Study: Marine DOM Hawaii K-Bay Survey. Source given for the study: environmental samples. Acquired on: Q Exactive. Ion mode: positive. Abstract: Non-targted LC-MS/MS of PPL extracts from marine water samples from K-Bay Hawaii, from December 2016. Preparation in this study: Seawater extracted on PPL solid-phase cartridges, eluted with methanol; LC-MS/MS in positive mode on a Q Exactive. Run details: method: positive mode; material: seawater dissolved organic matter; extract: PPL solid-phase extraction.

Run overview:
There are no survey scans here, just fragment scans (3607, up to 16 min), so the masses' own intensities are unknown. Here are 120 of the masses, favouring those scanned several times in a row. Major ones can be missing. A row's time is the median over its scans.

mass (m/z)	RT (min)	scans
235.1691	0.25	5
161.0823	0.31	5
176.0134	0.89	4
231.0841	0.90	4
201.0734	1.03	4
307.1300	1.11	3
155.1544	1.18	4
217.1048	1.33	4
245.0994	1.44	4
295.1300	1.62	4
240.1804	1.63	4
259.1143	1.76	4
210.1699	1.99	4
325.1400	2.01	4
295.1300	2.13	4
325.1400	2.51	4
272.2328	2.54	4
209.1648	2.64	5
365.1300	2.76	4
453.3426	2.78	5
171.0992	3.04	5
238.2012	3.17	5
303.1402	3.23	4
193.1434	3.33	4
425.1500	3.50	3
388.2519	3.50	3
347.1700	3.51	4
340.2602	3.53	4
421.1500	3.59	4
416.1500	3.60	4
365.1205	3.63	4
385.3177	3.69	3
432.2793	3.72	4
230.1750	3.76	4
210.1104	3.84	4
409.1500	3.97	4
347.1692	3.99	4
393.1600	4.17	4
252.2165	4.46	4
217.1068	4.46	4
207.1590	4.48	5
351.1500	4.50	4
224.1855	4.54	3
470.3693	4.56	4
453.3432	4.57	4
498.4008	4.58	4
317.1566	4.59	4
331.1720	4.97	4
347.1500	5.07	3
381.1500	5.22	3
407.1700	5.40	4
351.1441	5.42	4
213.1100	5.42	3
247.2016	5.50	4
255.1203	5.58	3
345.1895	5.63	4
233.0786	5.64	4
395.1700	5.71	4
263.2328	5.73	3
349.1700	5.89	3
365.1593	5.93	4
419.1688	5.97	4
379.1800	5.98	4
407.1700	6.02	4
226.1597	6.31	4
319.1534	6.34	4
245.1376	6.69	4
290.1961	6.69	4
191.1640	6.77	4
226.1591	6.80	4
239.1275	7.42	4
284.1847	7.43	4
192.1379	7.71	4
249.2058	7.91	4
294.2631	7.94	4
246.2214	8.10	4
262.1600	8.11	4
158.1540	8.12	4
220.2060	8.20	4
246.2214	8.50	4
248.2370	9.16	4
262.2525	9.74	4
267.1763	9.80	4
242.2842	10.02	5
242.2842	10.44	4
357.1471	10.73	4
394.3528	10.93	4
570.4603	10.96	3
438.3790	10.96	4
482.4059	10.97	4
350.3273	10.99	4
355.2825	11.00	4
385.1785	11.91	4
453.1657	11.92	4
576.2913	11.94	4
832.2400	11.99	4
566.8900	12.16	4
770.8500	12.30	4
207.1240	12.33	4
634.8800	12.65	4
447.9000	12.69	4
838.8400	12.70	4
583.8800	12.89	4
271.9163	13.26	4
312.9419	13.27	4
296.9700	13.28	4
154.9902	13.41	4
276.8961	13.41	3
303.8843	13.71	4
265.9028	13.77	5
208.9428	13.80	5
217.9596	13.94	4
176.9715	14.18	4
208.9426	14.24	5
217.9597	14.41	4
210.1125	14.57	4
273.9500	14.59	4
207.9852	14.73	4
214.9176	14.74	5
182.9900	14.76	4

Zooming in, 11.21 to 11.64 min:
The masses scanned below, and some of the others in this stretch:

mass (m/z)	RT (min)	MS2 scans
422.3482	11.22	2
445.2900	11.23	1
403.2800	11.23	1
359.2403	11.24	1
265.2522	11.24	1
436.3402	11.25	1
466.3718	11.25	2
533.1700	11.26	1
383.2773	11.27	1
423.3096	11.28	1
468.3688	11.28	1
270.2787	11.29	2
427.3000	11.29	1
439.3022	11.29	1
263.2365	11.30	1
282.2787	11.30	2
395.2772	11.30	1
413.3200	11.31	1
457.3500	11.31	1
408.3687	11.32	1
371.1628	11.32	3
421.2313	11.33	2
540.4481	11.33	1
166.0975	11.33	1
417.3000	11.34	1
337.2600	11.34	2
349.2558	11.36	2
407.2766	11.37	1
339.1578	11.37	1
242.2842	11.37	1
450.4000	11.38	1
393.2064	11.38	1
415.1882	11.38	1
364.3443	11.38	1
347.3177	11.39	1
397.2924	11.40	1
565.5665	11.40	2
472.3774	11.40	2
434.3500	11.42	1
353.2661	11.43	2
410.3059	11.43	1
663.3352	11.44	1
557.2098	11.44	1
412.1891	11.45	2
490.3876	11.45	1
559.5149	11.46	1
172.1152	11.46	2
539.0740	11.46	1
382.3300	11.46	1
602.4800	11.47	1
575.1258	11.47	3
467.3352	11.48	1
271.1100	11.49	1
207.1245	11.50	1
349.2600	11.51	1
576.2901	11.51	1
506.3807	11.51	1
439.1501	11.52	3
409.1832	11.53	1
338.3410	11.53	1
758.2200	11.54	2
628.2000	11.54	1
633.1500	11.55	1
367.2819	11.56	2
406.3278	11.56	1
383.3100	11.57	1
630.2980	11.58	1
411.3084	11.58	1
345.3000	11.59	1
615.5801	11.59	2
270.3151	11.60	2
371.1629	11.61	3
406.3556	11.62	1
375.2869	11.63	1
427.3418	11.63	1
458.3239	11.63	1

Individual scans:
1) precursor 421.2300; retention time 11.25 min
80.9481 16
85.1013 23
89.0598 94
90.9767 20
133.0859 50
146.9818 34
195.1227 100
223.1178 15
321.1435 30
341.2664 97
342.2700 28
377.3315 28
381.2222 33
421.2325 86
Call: Best ion formula, uncertain: C18H39NaO7P+. A better scan would help confirm this.
Peak assignments:
- 421.2325: C18H39NaO7P+ (precursor)
- 341.2664: C18H38NaO4+ (HPO3 lost)
- 321.1435: C12H27NaO6P+
- 146.9818: C2H5NaO4P+
- 133.0859: C6H13O3+
- 89.0598: C4H9O2+
- 85.1013: C6H13+

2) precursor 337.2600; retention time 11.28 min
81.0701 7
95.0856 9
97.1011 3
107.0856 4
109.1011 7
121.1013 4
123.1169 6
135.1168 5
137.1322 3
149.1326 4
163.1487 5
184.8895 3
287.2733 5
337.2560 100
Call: Fragments with one fitting formula: 163.1487 C12H19+, 149.1326 C11H17+, 137.1322 C10H17+, 135.1168 C10H15+, 123.1169 C9H15+, 121.1013 C9H13+, 109.1011 C8H13+, 107.0856 C8H11+, 97.1011 C7H13+, 95.0856 C7H11+, 81.0701 C6H9+. Tentative formulas, best first: C18H33N4O2+ 0.11. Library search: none.

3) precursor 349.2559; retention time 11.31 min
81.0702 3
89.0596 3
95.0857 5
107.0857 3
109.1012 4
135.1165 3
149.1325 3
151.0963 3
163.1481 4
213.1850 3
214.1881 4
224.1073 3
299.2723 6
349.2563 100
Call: Fragments with one fitting formula: 163.1481 C12H19+, 149.1325 C11H17+, 135.1165 C10H15+, 109.1012 C8H13+, 107.0857 C8H11+, 95.0857 C7H11+, 89.0596 C4H9O2+, 81.0702 C6H9+. Possible markers: 89.0596 (polyethylene glycol unit). Formula: undetermined. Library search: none.

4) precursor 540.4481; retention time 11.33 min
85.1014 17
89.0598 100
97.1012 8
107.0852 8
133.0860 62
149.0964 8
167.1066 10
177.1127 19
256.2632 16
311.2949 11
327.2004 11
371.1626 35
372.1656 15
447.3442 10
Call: Ion C28H62NO8+, likely [M+NH4]+ of C28H58O8; structure open. Likely class: Organooxygen compounds.
Peak assignments:
- 327.2004: C14H31O8+
- 256.2632: C16H34NO+
- 167.1066: C10H15O2+
- 149.0964: C10H13O+
- 107.0852: C8H11+
- 97.1012: C7H13+
- 85.1014: C6H13+
Possible structures for C28H58O8 [M+NH4]+ (probability):
- CCCCCCCCCCCCCCOCCOCCOCCOCCOCCOCCOCCO 0.52
- other 0.48

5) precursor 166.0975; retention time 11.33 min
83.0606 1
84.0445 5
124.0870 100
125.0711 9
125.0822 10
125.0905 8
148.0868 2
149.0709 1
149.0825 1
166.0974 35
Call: Ion C8H12N3O+, likely [M+H]+ of C8H11N3O; structure open.
Peak assignments:
- 166.0974: C8H12N3O+ (precursor)
- 125.0711: C6H9N2O+ (C2H3N lost)
- 124.0870: C6H10N3+ (C2H2O lost)
- 84.0445: C4H6NO+ (C4H6N2 lost)
Possible structures for C8H11N3O [M+H]+ (probability):
- N-(2,5-dimethylpyrimidin-4-yl)acetamide, CC(=O)Nc1nc(C)ncc1C (in silico) 0.09
- CC(=O)Nc1cnc(C)nc1C (in silico) 0.04
- CC(=O)Nc1nc(C)cnc1C (in silico) 0.04
- other 0.83

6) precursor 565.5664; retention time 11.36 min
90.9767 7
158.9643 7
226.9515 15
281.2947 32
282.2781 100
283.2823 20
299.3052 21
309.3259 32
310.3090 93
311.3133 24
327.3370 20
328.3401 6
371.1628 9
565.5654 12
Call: [M+H]+ of C36H72N2O2; probably N-[2-(hexadecanoylamino)ethyl]octadecanamide, CCCCCCCCCCCCCCCCCC(=O)NCCNC(=O)CCCCCCCCCCCCCCC or a near isomer. Likely class: Fatty Acyls.
Peak assignments:
- 565.5654: C36H73N2O2+ (precursor)
- 327.3370: C20H43N2O+
- 310.3090: C20H40NO+
- 309.3259: C20H41N2+
- 299.3052: C18H39N2O+
- 282.2781: C18H36NO+
- 281.2947: C18H37N2+

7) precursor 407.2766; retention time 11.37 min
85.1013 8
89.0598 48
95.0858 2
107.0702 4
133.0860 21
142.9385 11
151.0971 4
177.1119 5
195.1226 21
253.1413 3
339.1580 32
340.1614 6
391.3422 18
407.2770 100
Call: Fragments with one fitting formula: 107.0702 C4H11O3+, 89.0598 C4H9O2+, 85.1013 C6H13+. Possible markers: 89.0598 (polyethylene glycol unit). Formula: undetermined. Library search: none.

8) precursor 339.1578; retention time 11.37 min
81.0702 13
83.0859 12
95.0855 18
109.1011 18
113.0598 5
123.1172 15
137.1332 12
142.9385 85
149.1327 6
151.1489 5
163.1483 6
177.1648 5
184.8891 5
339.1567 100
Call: Fragments with one fitting formula: 163.1483 C12H19+, 151.1489 C11H19+, 149.1327 C11H17+, 137.1332 C10H17+, 123.1172 C9H15+, 109.1011 C8H13+, 95.0855 C7H11+, 83.0859 C6H11+, 81.0702 C6H9+. Formula: undetermined. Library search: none.

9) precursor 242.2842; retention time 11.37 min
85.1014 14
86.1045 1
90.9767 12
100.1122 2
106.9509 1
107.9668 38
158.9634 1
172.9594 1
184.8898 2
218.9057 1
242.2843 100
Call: Ion formula C16H36N+; adduct and structure open.

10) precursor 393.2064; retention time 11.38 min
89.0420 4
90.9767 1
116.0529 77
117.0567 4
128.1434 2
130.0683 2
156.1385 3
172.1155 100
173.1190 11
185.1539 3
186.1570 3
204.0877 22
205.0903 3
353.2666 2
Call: Ion C18H37N2OS3+, likely [M+H]+ of C18H36N2OS3; structure open.
Peak assignments:
- 204.0877: C9H18NS2+
- 172.1155: C9H18NS+
- 116.0529: C5H10NS+
- 89.0420: C4H9S+
Possible structures for C18H36N2OS3 [M+H]+ (probability):
- CCCCN(CCCC)C(=O)SSC(=S)N(CCCC)CCCC (in silico) 0.10
- CCCCN(CCCC)C(=S)S(=O)C(=S)N(CCCC)CCCC (in silico) 0.05
- other 0.85

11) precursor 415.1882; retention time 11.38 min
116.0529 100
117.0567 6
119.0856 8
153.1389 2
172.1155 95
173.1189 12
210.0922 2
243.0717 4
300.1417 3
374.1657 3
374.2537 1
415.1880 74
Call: Appears at about the same time as scan 10, and together they fit one molecule, C18H36N2OS3, as [M+H]+ there and [M+Na]+ here. That would make the ion C18H36N2NaOS3+.
Peak assignments:
- 415.1880: C18H36N2NaOS3+ (precursor)
- 172.1155: C9H18NS+
- 119.0856: C9H11+
- 116.0529: C5H10NS+

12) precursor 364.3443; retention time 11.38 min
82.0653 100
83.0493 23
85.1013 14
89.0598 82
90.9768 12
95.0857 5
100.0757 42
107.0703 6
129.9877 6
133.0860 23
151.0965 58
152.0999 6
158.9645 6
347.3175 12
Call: Ion formula C20H46NO4+; adduct and structure open. Likely class: Organooxygen compounds.
Peak assignments:
- 347.3175: C20H43O4+ (NH3 lost)
- 151.0965: C6H15O4+
- 107.0703: C4H11O3+
- 95.0857: C7H11+
- 85.1013: C6H13+
- 83.0493: C5H7O+

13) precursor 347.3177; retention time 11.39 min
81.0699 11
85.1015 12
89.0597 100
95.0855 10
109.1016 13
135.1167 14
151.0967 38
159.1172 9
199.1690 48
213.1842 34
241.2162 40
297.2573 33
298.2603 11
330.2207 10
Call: Ion C20H43O4+, likely [M+H]+ of C20H42O4; structure open. Likely class: Organooxygen compounds. A better scan would help confirm this.
Peak assignments:
- 151.0967: C6H15O4+
- 135.1167: C10H15+
- 109.1016: C8H13+
- 95.0855: C7H11+
- 85.1015: C6H13+
- 81.0699: C6H9+
Possible structures for C20H42O4 [M+H]+ (probability):
- 2-[2-(2-tetradecoxyethoxy)ethoxy]ethanol, CCCCCCCCCCCCCCOCCOCCOCCO 0.38
- other 0.62

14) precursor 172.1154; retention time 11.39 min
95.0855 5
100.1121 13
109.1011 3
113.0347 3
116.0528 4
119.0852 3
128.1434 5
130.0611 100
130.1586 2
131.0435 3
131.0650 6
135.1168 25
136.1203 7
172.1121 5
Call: Best ion formula, uncertain: C9H18NS+. The call may need more than this one scan. Some main peaks are unassigned, so the spectrum may be mixed.

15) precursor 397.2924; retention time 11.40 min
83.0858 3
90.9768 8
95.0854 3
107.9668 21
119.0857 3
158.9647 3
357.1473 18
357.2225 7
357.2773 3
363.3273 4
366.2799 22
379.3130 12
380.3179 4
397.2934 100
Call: Fragments with one fitting formula: 119.0857 C9H11+, 95.0854 C7H11+, 83.0858 C6H11+. Formula: undetermined. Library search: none.

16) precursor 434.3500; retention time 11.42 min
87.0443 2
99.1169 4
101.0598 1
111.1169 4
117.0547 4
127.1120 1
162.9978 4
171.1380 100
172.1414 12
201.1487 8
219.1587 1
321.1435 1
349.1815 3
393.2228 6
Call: Tentative formulas, best first: C23H48NO6+ 0.14. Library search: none.

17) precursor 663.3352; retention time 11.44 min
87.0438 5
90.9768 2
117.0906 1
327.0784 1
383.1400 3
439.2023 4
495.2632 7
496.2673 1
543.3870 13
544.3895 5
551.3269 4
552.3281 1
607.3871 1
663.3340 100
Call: Best ion formula, uncertain: C31H47N6O10+. The call may need more than this one scan.

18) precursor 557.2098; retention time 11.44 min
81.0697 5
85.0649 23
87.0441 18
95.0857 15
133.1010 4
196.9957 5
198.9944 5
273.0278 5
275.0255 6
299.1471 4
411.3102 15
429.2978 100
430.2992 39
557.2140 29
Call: Fragments with one fitting formula: 95.0857 C7H11+, 87.0441 C4H7O2+, 81.0697 C6H9+. Formula: undetermined. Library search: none.

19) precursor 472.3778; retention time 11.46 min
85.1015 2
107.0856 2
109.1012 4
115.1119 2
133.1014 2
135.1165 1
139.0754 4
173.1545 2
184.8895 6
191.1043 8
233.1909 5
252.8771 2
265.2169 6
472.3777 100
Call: Best ion formula, uncertain: C30H50NO3+.
Peak assignments:
- 472.3777: C30H50NO3+ (precursor)
- 265.2169: C17H29O2+
- 233.1909: C16H25O+
- 173.1545: C10H21O2+
- 139.0754: C8H11O2+
- 135.1165: C10H15+
- 133.1014: C10H13+
- 115.1119: C7H15O+
- 109.1012: C8H13+
- 107.0856: C8H11+
- 85.1015: C6H13+

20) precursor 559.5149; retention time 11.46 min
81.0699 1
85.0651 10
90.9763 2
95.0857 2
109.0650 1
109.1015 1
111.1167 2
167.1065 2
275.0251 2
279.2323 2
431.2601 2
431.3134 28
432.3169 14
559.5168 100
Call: Fragments with one fitting formula: 111.1167 C8H15+, 95.0857 C7H11+, 81.0699 C6H9+. Formula: undetermined. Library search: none.

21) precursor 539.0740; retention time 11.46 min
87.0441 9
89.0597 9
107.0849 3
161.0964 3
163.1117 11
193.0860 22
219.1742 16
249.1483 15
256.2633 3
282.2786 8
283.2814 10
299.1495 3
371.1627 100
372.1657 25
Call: Fragments with one fitting formula: 89.0597 C4H9O2+, 87.0441 C4H7O2+. Formula: undetermined. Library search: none.

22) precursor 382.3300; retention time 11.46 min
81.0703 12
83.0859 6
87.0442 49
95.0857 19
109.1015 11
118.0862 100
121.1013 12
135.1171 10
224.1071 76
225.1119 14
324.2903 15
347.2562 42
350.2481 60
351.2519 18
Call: Ion C23H44NO3+, likely [M+H]+ of C23H43NO3; structure open.
Peak assignments:
- 324.2903: C20H38NO2+ (C3H6O lost)
- 135.1171: C10H15+
- 121.1013: C9H13+
- 118.0862: C5H12NO2+
- 109.1015: C8H13+
- 95.0857: C7H11+
- 87.0442: C4H7O2+
- 83.0859: C6H11+
- 81.0703: C6H9+

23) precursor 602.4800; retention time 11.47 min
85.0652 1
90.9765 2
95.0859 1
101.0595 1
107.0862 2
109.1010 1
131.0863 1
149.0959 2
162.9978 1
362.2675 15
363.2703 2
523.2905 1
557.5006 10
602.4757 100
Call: Fragments with one fitting formula: 131.0863 C10H11+, 109.1010 C8H13+, 107.0862 C8H11+, 95.0859 C7H11+, 85.0652 C5H9O+. Formula: undetermined. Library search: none.

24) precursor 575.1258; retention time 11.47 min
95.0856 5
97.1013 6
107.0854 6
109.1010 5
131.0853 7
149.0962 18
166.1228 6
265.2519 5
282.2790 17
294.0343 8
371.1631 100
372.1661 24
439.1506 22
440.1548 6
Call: Fragments with one fitting formula: 131.0853 C10H11+, 109.1010 C8H13+, 107.0854 C8H11+, 97.1013 C7H13+. Formula: undetermined. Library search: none.

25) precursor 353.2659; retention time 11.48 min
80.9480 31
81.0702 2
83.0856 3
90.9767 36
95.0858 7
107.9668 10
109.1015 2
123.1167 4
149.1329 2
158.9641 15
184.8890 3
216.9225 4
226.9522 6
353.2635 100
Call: Fragments with one fitting formula: 149.1329 C11H17+, 123.1167 C9H15+, 109.1015 C8H13+, 95.0858 C7H11+, 83.0856 C6H11+, 81.0702 C6H9+. Formula: undetermined. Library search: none.

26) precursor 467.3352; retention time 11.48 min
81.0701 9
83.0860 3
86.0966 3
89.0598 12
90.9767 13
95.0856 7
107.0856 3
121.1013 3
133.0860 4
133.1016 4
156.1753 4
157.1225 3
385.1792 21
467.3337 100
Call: Fragments with one fitting formula: 156.1753 C10H22N+, 133.1016 C10H13+, 121.1013 C9H13+, 107.0856 C8H11+, 95.0856 C7H11+, 89.0598 C4H9O2+, 86.0966 C5H12N+, 83.0860 C6H11+, 81.0701 C6H9+. Possible markers: 89.0598 (polyethylene glycol unit). Formula: undetermined. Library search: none.

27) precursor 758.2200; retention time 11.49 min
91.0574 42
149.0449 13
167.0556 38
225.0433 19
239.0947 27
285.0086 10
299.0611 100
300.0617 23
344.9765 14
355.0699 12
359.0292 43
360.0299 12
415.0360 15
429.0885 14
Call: Reads as siloxane background ion.

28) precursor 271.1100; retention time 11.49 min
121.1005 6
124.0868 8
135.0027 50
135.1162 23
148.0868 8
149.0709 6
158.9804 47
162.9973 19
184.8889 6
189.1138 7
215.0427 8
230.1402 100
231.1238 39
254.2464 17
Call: Fragments with one fitting formula: 135.1162 C10H15+, 121.1005 C9H13+. Formula: undetermined. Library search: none.

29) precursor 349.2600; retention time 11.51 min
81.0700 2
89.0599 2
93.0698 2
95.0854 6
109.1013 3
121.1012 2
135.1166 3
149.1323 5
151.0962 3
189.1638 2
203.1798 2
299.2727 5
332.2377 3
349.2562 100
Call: Fragments with one fitting formula: 149.1323 C11H17+, 135.1166 C10H15+, 121.1012 C9H13+, 109.1013 C8H13+, 95.0854 C7H11+, 93.0698 C7H9+, 89.0599 C4H9O2+, 81.0700 C6H9+. Possible markers: 89.0599 (polyethylene glycol unit). Formula: undetermined. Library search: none.

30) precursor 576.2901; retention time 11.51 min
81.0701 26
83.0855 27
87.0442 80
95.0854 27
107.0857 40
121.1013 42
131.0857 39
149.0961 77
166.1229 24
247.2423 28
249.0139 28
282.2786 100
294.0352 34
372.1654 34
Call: Fragments with one fitting formula: 131.0857 C10H11+, 121.1013 C9H13+, 107.0857 C8H11+, 95.0854 C7H11+, 87.0442 C4H7O2+, 83.0855 C6H11+, 81.0701 C6H9+. Formula: undetermined. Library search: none.

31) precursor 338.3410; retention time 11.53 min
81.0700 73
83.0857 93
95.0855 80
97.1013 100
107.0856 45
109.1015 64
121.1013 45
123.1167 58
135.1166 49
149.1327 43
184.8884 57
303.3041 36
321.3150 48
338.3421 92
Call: Ion formula C22H44NO+; adduct and structure open. Likely class: Fatty Acyls.
Peak assignments:
- 338.3421: C22H44NO+ (precursor)
- 321.3150: C22H41O+ (NH3 lost)
- 303.3041: C22H39+ (H2O + NH3 lost)
- 149.1327: C11H17+
- 135.1166: C10H15+
- 123.1167: C9H15+
- 121.1013: C9H13+
- 109.1015: C8H13+
- 107.0856: C8H11+
- 97.1013: C7H13+
- 95.0855: C7H11+
- 83.0857: C6H11+
- 81.0700: C6H9+

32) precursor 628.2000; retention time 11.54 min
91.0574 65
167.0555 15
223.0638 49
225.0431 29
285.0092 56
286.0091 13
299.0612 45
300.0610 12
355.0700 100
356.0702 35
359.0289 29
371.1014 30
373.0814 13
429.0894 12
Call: Reads as siloxane background ion.

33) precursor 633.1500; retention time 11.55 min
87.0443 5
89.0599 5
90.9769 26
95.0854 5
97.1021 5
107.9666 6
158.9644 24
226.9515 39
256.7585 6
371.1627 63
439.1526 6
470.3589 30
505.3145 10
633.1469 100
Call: Fragments with one fitting formula: 97.1021 C7H13+, 95.0854 C7H11+, 89.0599 C4H9O2+, 87.0443 C4H7O2+. Formula: undetermined. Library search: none.

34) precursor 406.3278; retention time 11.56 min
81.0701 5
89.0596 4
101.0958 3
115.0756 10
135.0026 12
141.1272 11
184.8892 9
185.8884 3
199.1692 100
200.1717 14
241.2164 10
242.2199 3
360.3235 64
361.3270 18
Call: Best ion formula, uncertain: C23H45NNaO3+. A better scan would help confirm this.
Peak assignments:
- 360.3235: C22H43NNaO+ (CH2O2 lost)
- 241.2164: C15H29O2+
- 199.1692: C12H23O2+
- 141.1272: C9H17O+
- 115.0756: C6H11O2+
- 81.0701: C6H9+

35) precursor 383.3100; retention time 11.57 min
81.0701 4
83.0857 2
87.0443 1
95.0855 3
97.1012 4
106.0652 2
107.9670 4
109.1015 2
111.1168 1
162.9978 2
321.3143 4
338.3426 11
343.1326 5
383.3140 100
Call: Fragments with one fitting formula: 111.1168 C8H15+, 109.1015 C8H13+, 106.0652 C7H8N+, 97.1012 C7H13+, 95.0855 C7H11+, 87.0443 C4H7O2+, 83.0857 C6H11+, 81.0701 C6H9+. Formula: undetermined. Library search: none.

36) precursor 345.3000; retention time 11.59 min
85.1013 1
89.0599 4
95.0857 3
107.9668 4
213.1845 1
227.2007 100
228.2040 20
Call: Tentatively 2-(2-butoxyethoxy)ethyl dodecanoate, CCCCCCCCCCCC(=O)OCCOCCOCCCC or a related isomer (C20H40O4, [M+H]+). Likely class: Fatty Acyls.
Peak assignments:
- 227.2007: C14H27O2+

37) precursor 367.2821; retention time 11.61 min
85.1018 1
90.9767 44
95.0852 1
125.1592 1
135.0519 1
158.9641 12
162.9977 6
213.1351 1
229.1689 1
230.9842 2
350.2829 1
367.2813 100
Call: Elutes with scan 36, and the two masses fit one molecule, C20H40O4, as [M+H]+ there and [M+Na]+ here. The ion is then C20H40NaO4+.

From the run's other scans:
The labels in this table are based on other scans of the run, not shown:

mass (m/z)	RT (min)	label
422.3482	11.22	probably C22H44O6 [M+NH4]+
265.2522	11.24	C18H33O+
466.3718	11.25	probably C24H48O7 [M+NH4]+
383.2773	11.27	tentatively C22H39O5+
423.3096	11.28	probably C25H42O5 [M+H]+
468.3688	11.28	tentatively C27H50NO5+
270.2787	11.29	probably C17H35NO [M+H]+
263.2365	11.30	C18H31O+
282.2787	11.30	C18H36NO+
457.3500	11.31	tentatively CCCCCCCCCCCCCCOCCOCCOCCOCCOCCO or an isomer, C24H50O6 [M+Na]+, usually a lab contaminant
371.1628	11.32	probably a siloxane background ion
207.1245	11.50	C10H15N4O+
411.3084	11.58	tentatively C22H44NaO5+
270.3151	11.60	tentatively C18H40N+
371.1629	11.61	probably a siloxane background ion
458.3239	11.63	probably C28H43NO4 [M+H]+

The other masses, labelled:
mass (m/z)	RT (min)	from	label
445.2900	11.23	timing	probably [M+Na]+ of the molecule that gives 423.3096 (C25H42O5)
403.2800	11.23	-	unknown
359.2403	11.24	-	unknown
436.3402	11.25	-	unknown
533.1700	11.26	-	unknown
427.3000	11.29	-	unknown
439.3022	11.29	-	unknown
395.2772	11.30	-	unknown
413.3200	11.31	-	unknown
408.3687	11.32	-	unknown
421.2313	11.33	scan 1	tentatively C18H39NaO7P+
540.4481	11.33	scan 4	probably C28H58O8 [M+NH4]+
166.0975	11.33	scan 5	probably C8H11N3O [M+H]+
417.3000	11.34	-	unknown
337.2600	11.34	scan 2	unknown
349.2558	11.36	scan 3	unknown
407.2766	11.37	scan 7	unknown
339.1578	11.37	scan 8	unknown
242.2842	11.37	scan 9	probably C16H36N+
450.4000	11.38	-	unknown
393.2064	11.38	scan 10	probably C18H36N2OS3 [M+H]+
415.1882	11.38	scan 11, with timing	probably [M+Na]+ of the molecule that gives 393.2064 (C18H36N2OS3)
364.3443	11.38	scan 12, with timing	probably [M+NH4]+ of the molecule that gives 347.3177 (C20H42O4)
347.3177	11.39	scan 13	probably C20H42O4 [M+H]+
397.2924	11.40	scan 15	unknown
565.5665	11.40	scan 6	likely N-[2-(hexadecanoylamino)ethyl]octadecanamide or an isomer, C36H72N2O2 [M+H]+, usually a lab contaminant
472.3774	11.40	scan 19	tentatively C30H50NO3+
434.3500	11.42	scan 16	unknown
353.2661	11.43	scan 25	unknown
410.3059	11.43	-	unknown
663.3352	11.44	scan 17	tentatively C31H47N6O10+
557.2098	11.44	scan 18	unknown
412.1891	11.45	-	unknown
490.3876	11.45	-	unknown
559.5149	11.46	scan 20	unknown
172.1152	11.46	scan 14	tentatively C9H18NS+ (the spectrum may be mixed)
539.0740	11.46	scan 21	unknown
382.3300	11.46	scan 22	probably C23H43NO3 [M+H]+
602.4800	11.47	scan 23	unknown
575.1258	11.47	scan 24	unknown
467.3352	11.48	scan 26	unknown
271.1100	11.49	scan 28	unknown
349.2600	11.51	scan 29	unknown
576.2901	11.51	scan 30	unknown
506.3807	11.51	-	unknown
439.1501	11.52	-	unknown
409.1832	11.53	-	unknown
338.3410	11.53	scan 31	C22H44NO+
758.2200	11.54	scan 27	probably a siloxane background ion
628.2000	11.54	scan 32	probably a siloxane background ion
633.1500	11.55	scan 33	unknown
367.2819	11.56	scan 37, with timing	probably [M+Na]+ of the molecule that gives 345.3000 (tentatively 2-(2-butoxyethoxy)ethyl dodecanoate or an isomer), usually a lab contaminant
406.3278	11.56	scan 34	tentatively C23H45NNaO3+
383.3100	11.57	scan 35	unknown
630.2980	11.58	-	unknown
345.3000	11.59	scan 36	tentatively 2-(2-butoxyethoxy)ethyl dodecanoate or an isomer, C20H40O4 [M+H]+, usually a lab contaminant
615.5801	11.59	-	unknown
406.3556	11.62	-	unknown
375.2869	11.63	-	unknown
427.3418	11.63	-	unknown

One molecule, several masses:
- At 11.28 min, 2 masses probably come from one molecule, C25H42O5: 423.3096 [M+H]+ and 445.2900 [M+Na]+.
- At 11.38 min, 2 masses probably come from one molecule, C18H36N2OS3: 393.2064 [M+H]+ and 415.1882 [M+Na]+.
- At 11.39 min, 2 masses probably come from one molecule, C20H42O4: 347.3177 [M+H]+ and 364.3443 [M+NH4]+.
- At 11.59 min, 2 masses probably come from one molecule, tentatively 2-(2-butoxyethoxy)ethyl dodecanoate or an isomer (C20H40O4), usually a lab contaminant: 345.3000 [M+H]+ and 367.2819 [M+Na]+.